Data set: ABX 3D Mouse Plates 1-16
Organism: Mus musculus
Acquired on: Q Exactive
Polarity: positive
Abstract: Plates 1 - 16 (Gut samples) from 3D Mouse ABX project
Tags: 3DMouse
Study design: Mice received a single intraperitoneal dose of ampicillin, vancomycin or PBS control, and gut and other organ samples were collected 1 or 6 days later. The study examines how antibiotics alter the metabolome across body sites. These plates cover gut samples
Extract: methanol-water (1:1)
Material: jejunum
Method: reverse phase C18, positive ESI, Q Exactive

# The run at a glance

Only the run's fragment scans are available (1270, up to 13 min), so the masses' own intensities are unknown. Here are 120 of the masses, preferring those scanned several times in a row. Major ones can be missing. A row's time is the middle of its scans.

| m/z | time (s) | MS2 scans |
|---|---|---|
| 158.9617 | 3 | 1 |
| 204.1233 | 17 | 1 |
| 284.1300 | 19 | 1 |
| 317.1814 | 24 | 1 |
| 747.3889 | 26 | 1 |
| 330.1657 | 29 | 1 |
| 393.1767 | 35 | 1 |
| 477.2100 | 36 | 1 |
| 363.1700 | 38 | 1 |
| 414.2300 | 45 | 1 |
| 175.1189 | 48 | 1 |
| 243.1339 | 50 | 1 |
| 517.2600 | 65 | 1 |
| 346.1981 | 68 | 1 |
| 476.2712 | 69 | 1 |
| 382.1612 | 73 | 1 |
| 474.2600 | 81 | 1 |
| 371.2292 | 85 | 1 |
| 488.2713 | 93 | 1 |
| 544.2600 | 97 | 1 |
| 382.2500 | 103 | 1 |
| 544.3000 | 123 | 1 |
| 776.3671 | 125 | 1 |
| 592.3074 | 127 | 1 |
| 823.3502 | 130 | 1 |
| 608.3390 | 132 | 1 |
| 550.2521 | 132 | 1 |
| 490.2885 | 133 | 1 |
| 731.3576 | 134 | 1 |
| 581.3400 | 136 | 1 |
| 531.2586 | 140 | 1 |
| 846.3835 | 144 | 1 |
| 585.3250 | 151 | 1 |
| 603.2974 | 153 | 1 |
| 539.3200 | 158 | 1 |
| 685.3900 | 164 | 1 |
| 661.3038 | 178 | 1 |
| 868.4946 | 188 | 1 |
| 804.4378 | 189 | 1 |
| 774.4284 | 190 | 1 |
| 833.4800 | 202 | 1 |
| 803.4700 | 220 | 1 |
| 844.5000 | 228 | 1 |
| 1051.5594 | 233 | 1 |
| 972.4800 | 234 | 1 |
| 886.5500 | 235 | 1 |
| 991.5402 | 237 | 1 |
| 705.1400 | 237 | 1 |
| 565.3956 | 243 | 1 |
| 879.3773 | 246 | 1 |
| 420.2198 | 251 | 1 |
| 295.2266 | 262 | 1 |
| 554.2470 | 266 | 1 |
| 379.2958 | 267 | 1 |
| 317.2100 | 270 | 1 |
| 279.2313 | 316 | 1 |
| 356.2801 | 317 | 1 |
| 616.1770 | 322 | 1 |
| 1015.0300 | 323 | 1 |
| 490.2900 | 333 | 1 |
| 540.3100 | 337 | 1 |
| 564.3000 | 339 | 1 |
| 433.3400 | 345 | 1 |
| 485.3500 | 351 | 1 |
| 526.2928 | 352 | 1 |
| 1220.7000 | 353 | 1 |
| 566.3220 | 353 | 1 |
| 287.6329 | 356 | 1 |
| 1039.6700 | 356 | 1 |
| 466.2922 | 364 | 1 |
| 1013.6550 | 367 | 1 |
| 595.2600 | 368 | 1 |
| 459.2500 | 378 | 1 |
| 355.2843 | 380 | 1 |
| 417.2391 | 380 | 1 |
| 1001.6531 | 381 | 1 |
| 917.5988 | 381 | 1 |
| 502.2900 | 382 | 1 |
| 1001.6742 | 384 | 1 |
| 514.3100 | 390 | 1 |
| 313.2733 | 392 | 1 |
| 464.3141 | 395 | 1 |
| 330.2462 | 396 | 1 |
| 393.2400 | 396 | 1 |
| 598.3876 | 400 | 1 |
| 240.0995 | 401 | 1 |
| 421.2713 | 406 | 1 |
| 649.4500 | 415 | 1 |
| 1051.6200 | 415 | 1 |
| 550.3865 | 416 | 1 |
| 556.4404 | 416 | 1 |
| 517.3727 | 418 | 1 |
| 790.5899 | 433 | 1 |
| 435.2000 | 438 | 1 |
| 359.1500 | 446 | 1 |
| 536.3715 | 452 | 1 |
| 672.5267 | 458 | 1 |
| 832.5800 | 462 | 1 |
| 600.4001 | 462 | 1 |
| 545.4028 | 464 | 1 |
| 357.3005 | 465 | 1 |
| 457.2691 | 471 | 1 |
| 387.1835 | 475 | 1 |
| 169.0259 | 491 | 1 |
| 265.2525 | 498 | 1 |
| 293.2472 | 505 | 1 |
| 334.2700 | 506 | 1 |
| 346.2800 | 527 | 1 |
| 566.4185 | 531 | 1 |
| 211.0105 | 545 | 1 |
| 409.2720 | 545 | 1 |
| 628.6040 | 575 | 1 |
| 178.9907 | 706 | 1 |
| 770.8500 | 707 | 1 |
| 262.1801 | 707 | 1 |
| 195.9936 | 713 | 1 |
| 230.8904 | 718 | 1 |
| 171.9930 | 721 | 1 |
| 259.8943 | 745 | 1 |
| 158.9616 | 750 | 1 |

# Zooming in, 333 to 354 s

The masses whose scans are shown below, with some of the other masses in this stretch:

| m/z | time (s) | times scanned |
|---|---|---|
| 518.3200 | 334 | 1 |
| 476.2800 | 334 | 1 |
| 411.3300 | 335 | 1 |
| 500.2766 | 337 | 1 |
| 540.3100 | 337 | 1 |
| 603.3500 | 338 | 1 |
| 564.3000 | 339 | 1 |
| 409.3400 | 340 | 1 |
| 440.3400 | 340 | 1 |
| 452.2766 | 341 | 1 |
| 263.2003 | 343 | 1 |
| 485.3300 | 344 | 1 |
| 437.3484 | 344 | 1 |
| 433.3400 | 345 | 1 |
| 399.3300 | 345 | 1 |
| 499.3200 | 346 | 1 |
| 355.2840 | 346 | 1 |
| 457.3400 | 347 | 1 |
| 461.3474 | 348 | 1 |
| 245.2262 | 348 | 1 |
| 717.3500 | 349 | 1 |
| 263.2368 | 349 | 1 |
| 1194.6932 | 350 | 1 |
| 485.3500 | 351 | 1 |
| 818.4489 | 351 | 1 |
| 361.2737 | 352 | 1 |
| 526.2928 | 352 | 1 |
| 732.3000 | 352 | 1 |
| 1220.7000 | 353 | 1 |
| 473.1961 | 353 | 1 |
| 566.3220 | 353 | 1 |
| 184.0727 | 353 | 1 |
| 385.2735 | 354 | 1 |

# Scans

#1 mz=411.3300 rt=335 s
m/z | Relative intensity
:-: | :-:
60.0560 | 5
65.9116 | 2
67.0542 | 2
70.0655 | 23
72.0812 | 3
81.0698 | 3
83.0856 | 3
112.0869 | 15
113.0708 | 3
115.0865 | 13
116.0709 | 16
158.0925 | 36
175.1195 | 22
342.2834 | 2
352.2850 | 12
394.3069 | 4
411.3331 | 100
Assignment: Fragments with one fitting formula: 158.0925 C6H12N3O2+, 116.0709 C5H10NO2+, 115.0865 C5H11N2O+, 112.0869 C5H10N3+, 70.0655 C4H8N+. No formula scored well. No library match.

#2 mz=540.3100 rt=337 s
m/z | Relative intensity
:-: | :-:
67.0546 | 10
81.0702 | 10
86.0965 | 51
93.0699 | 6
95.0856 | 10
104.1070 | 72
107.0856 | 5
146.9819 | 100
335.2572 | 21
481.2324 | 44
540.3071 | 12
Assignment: Fragments with one fitting formula: 104.1070 C5H14NO+, 95.0856 C7H11+, 86.0965 C5H12N+, 81.0702 C6H9+, 67.0546 C5H7+. No formula scored well. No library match.

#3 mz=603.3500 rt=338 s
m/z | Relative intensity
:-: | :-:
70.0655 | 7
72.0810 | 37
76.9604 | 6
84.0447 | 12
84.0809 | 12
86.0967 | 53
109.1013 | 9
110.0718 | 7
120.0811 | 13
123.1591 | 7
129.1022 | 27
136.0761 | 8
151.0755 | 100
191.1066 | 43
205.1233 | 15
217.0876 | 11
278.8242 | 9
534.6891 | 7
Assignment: Fragments with one fitting formula: 129.1022 C6H13N2O+, 120.0811 C8H10N+, 86.0967 C5H12N+, 84.0809 C5H10N+, 72.0810 C4H10N+. Ranked ion formulas (unconfirmed): C30H47N6O7+, score 0.12. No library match.

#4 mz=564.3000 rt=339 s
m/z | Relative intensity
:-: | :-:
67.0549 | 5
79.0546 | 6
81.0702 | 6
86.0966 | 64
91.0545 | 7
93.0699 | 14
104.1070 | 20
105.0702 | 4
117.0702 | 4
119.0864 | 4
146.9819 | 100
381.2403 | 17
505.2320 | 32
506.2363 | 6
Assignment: Fragments with one fitting formula: 104.1070 C5H14NO+, 93.0699 C7H9+, 91.0545 C7H7+, 86.0966 C5H12N+, 79.0546 C6H7+. No formula scored well. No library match.

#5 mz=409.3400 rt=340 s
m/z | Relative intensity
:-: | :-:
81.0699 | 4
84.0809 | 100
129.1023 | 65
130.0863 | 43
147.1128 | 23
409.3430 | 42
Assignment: Assigned ions: 147.1128 C6H15N2O2+, 130.0863 C6H12NO2+, 129.1023 C6H13N2O+, 84.0809 C5H10N+, 81.0699 C6H9+. A weak lead: FA 18:2 amide of lysine, C24H44N2O3, [M+H]+. (p = 0.50)

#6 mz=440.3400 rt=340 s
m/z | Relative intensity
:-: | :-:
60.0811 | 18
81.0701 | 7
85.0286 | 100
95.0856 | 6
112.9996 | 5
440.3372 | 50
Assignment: Fragments with one fitting formula: 95.0856 C7H11+, 85.0286 C4H5O2+, 81.0701 C6H9+, 60.0811 C3H10N+. Ranked ion formulas (unconfirmed): C24H47N3O2P+, score 0.10. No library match.

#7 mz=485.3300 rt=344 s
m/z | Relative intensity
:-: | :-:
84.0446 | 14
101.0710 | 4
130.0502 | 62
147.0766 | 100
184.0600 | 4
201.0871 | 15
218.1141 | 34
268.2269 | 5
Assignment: Fragments with one fitting formula: 147.0766 C5H11N2O3+, 130.0502 C5H8NO3+, 84.0446 C4H6NO+. No formula scored well. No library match.

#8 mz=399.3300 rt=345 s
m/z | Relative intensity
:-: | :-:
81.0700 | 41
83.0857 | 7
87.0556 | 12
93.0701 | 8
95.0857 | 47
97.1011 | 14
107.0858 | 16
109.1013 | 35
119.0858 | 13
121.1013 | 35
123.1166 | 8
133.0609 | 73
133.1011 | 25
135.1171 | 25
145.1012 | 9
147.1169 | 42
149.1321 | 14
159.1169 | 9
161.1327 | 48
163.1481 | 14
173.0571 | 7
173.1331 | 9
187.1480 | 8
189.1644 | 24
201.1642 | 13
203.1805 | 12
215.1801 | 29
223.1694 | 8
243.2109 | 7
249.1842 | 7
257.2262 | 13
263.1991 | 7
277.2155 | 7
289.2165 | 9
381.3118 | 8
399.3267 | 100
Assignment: Fragments with one fitting formula: 161.1327 C12H17+, 147.1169 C11H15+, 121.1013 C9H13+, 95.0857 C7H11+, 81.0700 C6H9+. No formula scored well. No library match.

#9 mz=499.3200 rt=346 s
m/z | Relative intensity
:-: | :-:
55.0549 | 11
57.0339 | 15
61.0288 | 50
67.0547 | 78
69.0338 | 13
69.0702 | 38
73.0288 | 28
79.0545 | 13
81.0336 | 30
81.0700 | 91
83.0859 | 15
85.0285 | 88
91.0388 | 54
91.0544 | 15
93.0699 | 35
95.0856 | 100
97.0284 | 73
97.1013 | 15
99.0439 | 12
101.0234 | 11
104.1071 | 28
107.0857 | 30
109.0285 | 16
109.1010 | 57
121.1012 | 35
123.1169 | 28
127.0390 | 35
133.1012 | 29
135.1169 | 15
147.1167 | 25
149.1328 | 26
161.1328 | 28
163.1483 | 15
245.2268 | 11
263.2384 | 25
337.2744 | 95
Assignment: Ranked ion formulas (unconfirmed): C26H47N2O5S+, score 0.52. Assuming C26H47N2O5S+: assigned ions: 337.2744 C21H37O3+, 97.0284 C5H5O2+, 95.0856 C7H11+, 85.0285 C4H5O2+, 81.0700 C6H9+, 67.0547 C5H7+. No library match.

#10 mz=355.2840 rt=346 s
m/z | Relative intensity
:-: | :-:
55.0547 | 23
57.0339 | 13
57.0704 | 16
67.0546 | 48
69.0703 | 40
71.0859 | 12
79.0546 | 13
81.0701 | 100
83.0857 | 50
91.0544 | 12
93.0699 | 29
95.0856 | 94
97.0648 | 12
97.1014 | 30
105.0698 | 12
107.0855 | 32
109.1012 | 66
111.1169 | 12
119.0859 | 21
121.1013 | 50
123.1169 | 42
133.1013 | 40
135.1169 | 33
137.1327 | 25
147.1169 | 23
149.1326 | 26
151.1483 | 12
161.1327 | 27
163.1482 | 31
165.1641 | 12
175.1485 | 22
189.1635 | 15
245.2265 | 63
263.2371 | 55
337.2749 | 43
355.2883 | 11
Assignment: Precursor loses H2O to 337.2749. Peaks explained: 263.2371 C18H31O+, 245.2265 C18H29+, 109.1012 C8H13+, 95.0856 C7H11+, 83.0857 C6H11+, 81.0701 C6H9+. Likely formula C21H38O4 ([M+H]+, ion C21H39O4+). (p = 0.97)

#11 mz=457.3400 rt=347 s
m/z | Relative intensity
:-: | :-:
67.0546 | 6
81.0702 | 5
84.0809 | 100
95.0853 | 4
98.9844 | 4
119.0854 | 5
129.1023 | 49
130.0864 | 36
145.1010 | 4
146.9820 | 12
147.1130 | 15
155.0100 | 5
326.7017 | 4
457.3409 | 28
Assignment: Assigned product ions: 129.1023 C6H13N2O+, 84.0809 C5H10N+. A weak lead: FA 22:6 amide of lysine, C28H44N2O3, [M+H]+. (p = 0.52)

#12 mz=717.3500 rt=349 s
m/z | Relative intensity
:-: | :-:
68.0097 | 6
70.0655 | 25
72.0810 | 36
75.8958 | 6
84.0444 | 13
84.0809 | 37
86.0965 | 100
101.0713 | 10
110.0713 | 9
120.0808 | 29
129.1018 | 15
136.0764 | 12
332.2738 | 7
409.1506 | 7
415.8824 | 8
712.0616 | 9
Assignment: Fragments with one fitting formula: 120.0808 C8H10N+, 86.0965 C5H12N+, 84.0809 C5H10N+, 72.0810 C4H10N+, 70.0655 C4H8N+. No formula scored well. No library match.

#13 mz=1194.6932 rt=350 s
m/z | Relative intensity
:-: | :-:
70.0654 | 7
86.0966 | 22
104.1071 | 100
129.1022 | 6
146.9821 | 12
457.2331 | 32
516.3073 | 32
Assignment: Fragments with one fitting formula: 129.1022 C6H13N2O+, 104.1071 C5H14NO+, 86.0966 C5H12N+, 70.0654 C4H8N+. No formula scored well. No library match.

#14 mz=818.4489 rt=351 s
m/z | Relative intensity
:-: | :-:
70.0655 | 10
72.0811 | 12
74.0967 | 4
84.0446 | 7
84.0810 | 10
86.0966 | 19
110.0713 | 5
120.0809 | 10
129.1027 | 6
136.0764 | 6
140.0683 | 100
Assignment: Fragments with one fitting formula: 120.0809 C8H10N+, 86.0966 C5H12N+, 84.0810 C5H10N+, 72.0811 C4H10N+, 70.0655 C4H8N+. No formula scored well. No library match.

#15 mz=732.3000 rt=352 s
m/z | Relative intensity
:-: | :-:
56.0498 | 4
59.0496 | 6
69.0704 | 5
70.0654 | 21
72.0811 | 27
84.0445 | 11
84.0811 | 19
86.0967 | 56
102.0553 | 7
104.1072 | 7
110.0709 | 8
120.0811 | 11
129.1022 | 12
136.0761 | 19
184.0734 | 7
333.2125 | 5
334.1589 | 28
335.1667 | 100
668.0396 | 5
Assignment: Fragments with one fitting formula: 136.0761 C8H10NO+, 86.0967 C5H12N+, 84.0811 C5H10N+, 72.0811 C4H10N+, 70.0654 C4H8N+. No formula scored well. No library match.

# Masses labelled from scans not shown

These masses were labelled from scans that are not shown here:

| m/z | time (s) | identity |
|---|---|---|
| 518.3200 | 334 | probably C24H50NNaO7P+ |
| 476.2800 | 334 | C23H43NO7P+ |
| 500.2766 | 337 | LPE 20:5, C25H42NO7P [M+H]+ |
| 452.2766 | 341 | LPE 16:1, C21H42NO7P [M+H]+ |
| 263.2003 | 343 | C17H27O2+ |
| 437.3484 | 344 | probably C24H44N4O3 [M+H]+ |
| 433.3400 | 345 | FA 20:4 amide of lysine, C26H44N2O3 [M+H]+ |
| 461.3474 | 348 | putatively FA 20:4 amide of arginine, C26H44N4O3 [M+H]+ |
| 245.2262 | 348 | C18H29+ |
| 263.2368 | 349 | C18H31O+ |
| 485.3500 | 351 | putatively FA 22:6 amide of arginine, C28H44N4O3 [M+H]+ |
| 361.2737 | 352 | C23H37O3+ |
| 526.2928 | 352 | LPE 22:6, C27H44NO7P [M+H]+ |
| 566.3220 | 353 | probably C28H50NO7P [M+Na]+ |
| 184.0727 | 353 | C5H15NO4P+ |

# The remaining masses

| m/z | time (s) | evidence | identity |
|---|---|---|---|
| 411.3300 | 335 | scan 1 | no label |
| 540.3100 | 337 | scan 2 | no label |
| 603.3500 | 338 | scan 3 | no label |
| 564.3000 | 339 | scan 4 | no label |
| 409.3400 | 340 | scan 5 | tentatively FA 18:2 amide of lysine, C24H44N2O3 [M+H]+ |
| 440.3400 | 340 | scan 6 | no label |
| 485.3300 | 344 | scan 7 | no label |
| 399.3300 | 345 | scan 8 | no label |
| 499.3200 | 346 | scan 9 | no label |
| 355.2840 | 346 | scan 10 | probably C21H38O4 [M+H]+ |
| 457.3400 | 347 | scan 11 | tentatively FA 22:6 amide of lysine, C28H44N2O3 [M+H]+ |
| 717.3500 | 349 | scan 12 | no label |
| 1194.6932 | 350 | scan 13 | no label |
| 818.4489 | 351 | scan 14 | no label |
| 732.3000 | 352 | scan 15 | no label |
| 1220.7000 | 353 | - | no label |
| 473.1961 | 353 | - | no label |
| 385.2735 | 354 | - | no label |